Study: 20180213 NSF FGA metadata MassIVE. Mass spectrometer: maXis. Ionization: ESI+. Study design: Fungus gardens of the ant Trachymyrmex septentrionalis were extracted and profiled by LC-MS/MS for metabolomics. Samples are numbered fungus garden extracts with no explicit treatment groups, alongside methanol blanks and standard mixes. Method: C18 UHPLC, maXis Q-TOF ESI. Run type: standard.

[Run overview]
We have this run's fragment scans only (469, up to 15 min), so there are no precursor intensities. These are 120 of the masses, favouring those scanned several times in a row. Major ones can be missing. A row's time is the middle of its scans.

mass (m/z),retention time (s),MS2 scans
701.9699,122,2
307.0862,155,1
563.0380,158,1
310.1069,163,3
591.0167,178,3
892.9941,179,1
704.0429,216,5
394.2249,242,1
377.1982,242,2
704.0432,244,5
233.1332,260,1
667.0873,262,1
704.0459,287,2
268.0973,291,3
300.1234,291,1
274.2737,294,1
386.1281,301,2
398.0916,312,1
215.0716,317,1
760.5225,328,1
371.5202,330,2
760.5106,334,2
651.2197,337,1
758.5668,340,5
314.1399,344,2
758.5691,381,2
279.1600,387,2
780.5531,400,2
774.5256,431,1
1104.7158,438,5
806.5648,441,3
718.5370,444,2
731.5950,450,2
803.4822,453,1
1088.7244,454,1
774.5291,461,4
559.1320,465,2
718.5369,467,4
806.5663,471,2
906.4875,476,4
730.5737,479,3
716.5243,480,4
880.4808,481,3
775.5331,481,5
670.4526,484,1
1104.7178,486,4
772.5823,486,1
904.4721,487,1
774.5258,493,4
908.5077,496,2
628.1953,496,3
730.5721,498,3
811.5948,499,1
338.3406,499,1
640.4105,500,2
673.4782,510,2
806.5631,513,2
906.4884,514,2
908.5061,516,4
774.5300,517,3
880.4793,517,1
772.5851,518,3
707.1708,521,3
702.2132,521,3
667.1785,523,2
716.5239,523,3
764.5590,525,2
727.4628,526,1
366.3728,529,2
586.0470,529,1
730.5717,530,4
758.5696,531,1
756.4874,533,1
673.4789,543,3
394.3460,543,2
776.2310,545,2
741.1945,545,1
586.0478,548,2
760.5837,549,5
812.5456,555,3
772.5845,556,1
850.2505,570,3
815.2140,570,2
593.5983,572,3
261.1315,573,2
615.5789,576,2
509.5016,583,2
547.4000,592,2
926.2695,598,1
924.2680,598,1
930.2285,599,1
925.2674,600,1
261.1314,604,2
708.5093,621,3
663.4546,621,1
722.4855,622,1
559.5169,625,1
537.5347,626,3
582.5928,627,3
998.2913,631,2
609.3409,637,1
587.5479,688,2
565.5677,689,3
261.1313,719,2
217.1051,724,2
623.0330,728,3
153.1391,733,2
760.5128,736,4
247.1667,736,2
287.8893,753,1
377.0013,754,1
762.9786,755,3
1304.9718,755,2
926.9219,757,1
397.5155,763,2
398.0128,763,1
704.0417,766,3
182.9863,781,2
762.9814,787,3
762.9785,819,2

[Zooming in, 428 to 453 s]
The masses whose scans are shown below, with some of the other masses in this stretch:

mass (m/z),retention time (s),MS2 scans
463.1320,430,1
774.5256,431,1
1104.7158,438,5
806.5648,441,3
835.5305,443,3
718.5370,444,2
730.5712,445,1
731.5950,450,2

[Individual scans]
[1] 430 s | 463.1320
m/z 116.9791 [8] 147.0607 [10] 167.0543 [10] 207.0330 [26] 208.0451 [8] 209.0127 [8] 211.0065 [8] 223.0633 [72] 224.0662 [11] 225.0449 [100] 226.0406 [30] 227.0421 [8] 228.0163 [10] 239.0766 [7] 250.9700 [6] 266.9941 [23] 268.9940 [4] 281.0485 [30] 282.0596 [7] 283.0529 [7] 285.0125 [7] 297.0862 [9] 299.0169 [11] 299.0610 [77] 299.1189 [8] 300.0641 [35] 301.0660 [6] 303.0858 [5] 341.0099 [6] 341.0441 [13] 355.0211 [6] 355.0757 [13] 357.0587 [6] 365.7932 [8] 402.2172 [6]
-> No confident formula. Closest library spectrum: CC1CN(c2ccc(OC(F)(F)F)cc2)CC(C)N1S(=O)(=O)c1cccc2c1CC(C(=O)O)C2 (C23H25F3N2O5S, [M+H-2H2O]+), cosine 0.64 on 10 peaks; too weak to name it.

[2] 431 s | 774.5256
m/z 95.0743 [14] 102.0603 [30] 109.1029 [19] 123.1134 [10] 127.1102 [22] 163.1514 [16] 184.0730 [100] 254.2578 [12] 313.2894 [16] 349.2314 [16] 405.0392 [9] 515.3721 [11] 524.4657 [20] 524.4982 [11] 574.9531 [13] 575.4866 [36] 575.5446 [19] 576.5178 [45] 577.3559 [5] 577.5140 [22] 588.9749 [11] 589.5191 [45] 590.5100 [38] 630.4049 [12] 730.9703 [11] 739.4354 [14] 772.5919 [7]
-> phosphatidylserine; PS 35:2; C41H76NO10P; [M+H]+. Only the total of carbons and double bonds is known.
Assigned peaks:
  m/z 589.5191 C38H69O4+ loss of C3H8NO6P
  m/z 576.5178 C33H70NO6+ loss of C8H7O4P
  m/z 575.4866 C33H67O7+ loss of C8H10NO3P
  m/z 524.4657 C32H62NO4+
  m/z 313.2894 C23H37+
  m/z 127.1102 C8H15O+

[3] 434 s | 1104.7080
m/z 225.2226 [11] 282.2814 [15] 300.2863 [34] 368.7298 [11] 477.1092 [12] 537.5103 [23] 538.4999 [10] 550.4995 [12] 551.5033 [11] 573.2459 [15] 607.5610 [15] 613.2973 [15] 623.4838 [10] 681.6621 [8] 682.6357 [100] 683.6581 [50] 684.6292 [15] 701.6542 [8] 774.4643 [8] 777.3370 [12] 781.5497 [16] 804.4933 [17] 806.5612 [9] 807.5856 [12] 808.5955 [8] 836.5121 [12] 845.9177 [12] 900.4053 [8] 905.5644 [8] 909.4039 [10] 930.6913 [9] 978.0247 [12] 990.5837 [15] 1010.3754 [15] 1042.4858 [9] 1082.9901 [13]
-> Tentative composition C54H107NO19P+. A better scan would help confirm this. (p = 0.72).
Candidates for C54H106NO19P [M+H]+, with the chance of each:
  23% MIPC-D (C24), CCCCCCCCCCCCCCCCCCCCCC(O)C(O)C(=O)NC(COP(=O)(O)OC1C(O)C(O)C(O)C(O)C1OC1OC(CO)C(O)C(O)C1O)C(O)C(O)CCCCCCCCCCCCCC
  77% none of these
Assigned peaks:
  m/z 836.5121 C38H79NO16P+
  m/z 807.5856 C43H83O13+
  m/z 806.5612 C42H80NO13+
  m/z 701.6542 C43H90O4P+
  m/z 683.6581 C43H87O5+
  m/z 682.6357 C42H84NO5+
  m/z 623.4838 C37H67O7+
  m/z 613.2973 C27H50O13P+
  m/z 225.2226 C15H29O+

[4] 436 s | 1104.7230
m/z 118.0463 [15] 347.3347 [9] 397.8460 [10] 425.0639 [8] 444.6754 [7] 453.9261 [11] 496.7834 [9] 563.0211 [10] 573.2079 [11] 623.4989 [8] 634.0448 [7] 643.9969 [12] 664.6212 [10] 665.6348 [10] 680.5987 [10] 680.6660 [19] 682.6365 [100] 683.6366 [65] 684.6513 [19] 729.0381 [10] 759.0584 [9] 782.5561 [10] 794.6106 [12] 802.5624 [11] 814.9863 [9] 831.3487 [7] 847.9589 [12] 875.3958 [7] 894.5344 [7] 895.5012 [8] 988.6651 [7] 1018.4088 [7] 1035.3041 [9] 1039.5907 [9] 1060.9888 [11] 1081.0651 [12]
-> Tentative composition C54H107NO19P+. A better scan would help confirm this. (p = 0.72).
Candidates for C54H106NO19P [M+H]+, with the chance of each:
  24% MIPC-D (C24), CCCCCCCCCCCCCCCCCCCCCC(O)C(O)C(=O)NC(COP(=O)(O)OC1C(O)C(O)C(O)C(O)C1OC1OC(CO)C(O)C(O)C1O)C(O)C(O)CCCCCCCCCCCCCC
  76% none of these
Assigned peaks:
  m/z 988.6651 C49H99NO16P+ loss of C5H8O3
  m/z 895.5012 C40H80O19P+
  m/z 802.5624 C43H80NO12+
  m/z 684.6513 C42H86NO5+
  m/z 682.6365 C42H84NO5+
  m/z 680.5987 C38H83NO6P+
  m/z 664.6212 C42H82NO4+
  m/z 623.4989 C34H72O7P+

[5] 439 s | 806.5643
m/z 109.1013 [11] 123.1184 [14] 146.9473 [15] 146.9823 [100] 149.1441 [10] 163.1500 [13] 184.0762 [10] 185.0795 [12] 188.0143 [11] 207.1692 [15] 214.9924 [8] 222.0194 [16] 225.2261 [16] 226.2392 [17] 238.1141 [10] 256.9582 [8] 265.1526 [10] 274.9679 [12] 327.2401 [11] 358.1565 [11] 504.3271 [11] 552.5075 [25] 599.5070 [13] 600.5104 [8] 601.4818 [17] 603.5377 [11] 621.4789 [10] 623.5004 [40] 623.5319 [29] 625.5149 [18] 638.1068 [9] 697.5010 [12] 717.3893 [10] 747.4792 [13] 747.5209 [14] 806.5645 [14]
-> Tentatively the lipid PC O-36:4;O (C44H82NO8P, [M+Na]+). (p = 0.57).
Assigned peaks:
  m/z 806.5645 C44H82NNaO8P+ precursor
  m/z 552.5075 C36H67NNaO+
  m/z 214.9924 C2H9NaO8P+
  m/z 184.0762 C12H10NO+
  m/z 146.9823 C2H5NaO4P+
  m/z 146.9473 C3O5P+
  m/z 109.1013 C8H13+

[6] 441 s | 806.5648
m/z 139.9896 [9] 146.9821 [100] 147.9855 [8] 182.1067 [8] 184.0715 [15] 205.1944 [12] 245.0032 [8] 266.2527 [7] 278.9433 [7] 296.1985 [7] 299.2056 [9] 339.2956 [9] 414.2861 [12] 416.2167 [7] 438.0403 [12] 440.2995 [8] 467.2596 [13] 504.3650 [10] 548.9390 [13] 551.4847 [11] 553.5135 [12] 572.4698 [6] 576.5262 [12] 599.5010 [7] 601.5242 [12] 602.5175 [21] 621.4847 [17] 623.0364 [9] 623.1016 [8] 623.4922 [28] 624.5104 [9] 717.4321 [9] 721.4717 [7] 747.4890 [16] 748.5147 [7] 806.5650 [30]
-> Tentative composition C46H81NO8P+.

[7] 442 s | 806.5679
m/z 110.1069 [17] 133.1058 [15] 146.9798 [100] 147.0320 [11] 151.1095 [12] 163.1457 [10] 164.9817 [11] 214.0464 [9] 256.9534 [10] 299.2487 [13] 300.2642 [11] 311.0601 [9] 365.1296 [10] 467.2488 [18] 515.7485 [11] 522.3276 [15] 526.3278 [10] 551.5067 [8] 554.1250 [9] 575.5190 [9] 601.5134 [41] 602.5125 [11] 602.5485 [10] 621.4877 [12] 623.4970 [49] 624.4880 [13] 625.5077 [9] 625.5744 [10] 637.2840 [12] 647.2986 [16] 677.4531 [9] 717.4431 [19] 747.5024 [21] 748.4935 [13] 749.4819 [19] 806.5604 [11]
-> Tentative composition C46H81NO8P+.

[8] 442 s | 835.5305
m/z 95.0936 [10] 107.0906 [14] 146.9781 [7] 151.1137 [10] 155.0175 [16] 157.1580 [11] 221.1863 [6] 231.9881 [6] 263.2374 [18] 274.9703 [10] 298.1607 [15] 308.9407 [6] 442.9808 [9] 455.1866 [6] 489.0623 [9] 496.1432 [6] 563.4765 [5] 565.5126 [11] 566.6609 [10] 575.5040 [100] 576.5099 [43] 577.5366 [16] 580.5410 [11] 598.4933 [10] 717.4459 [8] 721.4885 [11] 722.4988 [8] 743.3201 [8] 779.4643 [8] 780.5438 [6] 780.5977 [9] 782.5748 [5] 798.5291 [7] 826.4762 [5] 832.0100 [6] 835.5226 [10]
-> C43H80O13P+; most likely C43H79O13P as [M+H]+. No structure assigned. (p = 0.74). Class: Glycerophospholipids.
Assigned peaks:
  m/z 835.5226 C43H80O13P+ precursor
  m/z 779.4643 C39H72O13P+ loss of C4H8
  m/z 577.5366 C41H69O+
  m/z 575.5040 C37H67O4+
  m/z 563.4765 C32H68O5P+
  m/z 263.2374 C18H31O+
  m/z 157.1580 C10H21O+

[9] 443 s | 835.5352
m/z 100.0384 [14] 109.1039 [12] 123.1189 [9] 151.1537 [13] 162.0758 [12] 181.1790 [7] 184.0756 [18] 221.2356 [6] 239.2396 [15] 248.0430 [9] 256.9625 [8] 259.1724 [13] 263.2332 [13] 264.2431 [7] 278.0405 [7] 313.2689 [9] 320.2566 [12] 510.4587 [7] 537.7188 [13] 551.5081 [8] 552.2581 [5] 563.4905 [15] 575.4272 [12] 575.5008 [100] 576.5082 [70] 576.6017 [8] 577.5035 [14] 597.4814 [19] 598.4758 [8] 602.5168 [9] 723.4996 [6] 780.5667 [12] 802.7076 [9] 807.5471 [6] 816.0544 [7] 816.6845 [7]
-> C43H80O13P+; most likely C43H79O13P as [M+H]+. No structure assigned. (p = 0.74).
Assigned peaks:
  m/z 597.4814 C32H70O7P+
  m/z 577.5035 C33H69O7+
  m/z 575.5008 C37H67O4+
  m/z 575.4272 C35H59O6+

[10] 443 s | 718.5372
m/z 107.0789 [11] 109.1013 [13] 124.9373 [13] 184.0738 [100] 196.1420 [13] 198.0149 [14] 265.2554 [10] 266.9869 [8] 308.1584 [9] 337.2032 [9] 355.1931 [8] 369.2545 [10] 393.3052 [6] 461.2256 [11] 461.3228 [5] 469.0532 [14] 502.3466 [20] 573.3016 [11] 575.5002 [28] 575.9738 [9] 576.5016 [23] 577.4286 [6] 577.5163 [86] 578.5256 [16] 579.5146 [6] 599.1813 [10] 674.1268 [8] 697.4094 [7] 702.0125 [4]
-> Composition C39H77NO8P+; not identified further. (p = 1.00). Class: Glycerophospholipids.
Assigned peaks:
  m/z 578.5256 C33H73NO4P+ loss of C6H4O4
  m/z 577.5163 C37H69O4+ loss of C2H8NO4P
  m/z 575.5002 C37H67O4+
  m/z 502.3466 C23H53NO8P+
  m/z 198.0149 C4H9NO6P+
  m/z 109.1013 C8H13+

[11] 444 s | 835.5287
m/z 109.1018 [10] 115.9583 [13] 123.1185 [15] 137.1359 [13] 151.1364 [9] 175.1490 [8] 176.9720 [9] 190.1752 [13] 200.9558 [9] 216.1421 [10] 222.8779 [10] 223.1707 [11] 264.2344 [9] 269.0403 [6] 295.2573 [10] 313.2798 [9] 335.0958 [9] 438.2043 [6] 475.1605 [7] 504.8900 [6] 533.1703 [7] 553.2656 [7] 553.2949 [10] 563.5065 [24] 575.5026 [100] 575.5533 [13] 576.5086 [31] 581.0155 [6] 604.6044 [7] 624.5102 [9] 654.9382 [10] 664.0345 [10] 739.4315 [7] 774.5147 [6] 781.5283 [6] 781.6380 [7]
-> Likely the lipid PI 34:2 (C43H79O13P, [M+H]+). (p = 0.74).
Assigned peaks:
  m/z 739.4315 C36H68O13P+ loss of C7H12
  m/z 575.5026 C37H67O4+
  m/z 563.5065 C36H67O4+
  m/z 553.2949 C22H50O13P+
  m/z 475.1605 C17H32O13P+
  m/z 269.0403 C8H14O8P+
  m/z 175.1490 C13H19+
  m/z 109.1018 C8H13+

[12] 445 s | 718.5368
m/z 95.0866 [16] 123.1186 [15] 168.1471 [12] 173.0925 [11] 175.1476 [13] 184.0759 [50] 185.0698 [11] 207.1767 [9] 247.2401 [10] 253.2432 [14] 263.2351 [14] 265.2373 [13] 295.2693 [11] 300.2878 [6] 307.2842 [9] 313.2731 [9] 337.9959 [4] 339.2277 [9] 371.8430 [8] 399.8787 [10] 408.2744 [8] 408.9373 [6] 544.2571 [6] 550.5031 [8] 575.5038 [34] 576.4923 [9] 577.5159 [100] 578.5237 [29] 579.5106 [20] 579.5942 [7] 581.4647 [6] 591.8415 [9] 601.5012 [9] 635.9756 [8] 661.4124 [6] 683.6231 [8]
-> Composition C39H77NO8P+; not identified further. (p = 0.99). Class: Glycerophospholipids.
Assigned peaks:
  m/z 581.4647 C35H66O4P+ loss of C4H11NO4
  m/z 579.5106 C33H72O5P+ loss of C6H5NO3
  m/z 578.5237 C33H73NO4P+ loss of C6H4O4
  m/z 577.5159 C37H69O4+ loss of C2H8NO4P
  m/z 575.5038 C37H67O4+
  m/z 339.2277 C16H36O5P+
  m/z 313.2731 C19H37O3+
  m/z 300.2878 C18H38NO2+
  m/z 263.2351 C18H31O+
  m/z 247.2401 C18H31+
  m/z 184.0759 C12H10NO+
  m/z 175.1476 C13H19+
  m/z 95.0866 C7H11+

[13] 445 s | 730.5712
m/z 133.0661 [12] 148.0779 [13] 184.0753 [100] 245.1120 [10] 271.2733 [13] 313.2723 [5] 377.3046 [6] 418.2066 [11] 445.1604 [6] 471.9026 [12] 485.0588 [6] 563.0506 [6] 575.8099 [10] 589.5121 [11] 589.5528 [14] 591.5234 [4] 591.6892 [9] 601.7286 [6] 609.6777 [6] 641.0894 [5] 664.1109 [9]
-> Tentative composition C41H81NO7P+. (p = 0.74).
Assigned peaks:
  m/z 589.5528 C39H73O3+ loss of C2H8NO4P
  m/z 377.3046 C24H41O3+
  m/z 313.2723 C19H37O3+
  m/z 184.0753 C12H10NO+

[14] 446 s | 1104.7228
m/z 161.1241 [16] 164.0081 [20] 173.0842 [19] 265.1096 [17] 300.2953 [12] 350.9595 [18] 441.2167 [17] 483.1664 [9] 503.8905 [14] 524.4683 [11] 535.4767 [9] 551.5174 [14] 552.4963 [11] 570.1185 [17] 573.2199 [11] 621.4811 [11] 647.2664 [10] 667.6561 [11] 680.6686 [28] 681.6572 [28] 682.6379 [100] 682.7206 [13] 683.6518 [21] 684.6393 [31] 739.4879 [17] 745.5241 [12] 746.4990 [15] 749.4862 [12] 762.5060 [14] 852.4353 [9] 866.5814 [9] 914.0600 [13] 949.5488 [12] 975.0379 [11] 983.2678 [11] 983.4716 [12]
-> C54H107NO19P+; most likely C54H106NO19P as [M+H]+. No structure assigned. A better scan would help confirm this. (p = 0.70).
Candidates for C54H106NO19P [M+H]+, with the chance of each:
  24% MIPC-D (C24), CCCCCCCCCCCCCCCCCCCCCC(O)C(O)C(=O)NC(COP(=O)(O)OC1C(O)C(O)C(O)C(O)C1OC1OC(CO)C(O)C(O)C1O)C(O)C(O)CCCCCCCCCCCCCC
  76% none of these
Assigned peaks:
  m/z 949.5488 C44H86O19P+ loss of C10H21N
  m/z 866.5814 C44H84NO15+
  m/z 852.4353 C36H71NO19P+
  m/z 762.5060 C36H77NO13P+
  m/z 749.4862 C35H73O16+
  m/z 746.4990 C39H72NO12+
  m/z 739.4879 C37H71O14+
  m/z 684.6393 C42H87NO3P+
  m/z 683.6518 C43H87O5+
  m/z 682.7206 C48H92N+
  m/z 667.6561 C43H87O4+
  m/z 647.2664 C26H48O16P+
  m/z 621.4811 C34H70O7P+

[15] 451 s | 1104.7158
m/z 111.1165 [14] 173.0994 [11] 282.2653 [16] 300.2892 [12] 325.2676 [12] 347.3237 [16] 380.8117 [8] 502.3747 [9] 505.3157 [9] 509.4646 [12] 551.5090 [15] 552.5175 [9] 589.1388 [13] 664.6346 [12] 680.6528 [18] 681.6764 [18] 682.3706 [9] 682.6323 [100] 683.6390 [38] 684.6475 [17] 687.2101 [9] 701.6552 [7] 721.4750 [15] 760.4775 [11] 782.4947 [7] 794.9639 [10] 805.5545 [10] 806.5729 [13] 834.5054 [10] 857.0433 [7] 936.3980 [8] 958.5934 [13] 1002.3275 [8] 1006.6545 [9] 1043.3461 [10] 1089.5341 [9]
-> Tentative composition C54H107NO19P+. (p = 0.57).
Candidates for C54H106NO19P [M+H]+, with the chance of each:
  29% MIPC-D (C24), CCCCCCCCCCCCCCCCCCCCCC(O)C(O)C(=O)NC(COP(=O)(O)OC1C(O)C(O)C(O)C(O)C1OC1OC(CO)C(O)C(O)C1O)C(O)C(O)CCCCCCCCCCCCCC
  71% none of these
Assigned peaks:
  m/z 1006.6545 C52H97NO15P+
  m/z 806.5729 C39H85NO13P+
  m/z 721.4750 C37H69O13+
  m/z 701.6552 C43H90O4P+
  m/z 684.6475 C42H86NO5+
  m/z 682.6323 C42H84NO5+
  m/z 682.3706 C28H61NO15P+
  m/z 681.6764 C44H89O4+
  m/z 680.6528 C43H86NO4+
  m/z 502.3747 C27H52NO7+
  m/z 300.2892 C18H38NO2+
  m/z 111.1165 C8H15+

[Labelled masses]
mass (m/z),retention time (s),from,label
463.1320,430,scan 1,unknown
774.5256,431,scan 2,"PS 35:2, C41H76NO10P [M+H]+"
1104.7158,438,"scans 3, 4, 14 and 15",probably C54H106NO19P [M+H]+
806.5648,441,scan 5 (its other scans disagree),"tentatively PC O-36:4;O, C44H82NO8P [M+Na]+"
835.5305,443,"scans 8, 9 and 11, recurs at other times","likely PI 34:2, C43H79O13P [M+H]+ (perhaps background, or a peak's tail)"
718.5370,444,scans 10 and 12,C39H77NO8P+
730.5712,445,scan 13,tentatively C41H81NO7P+
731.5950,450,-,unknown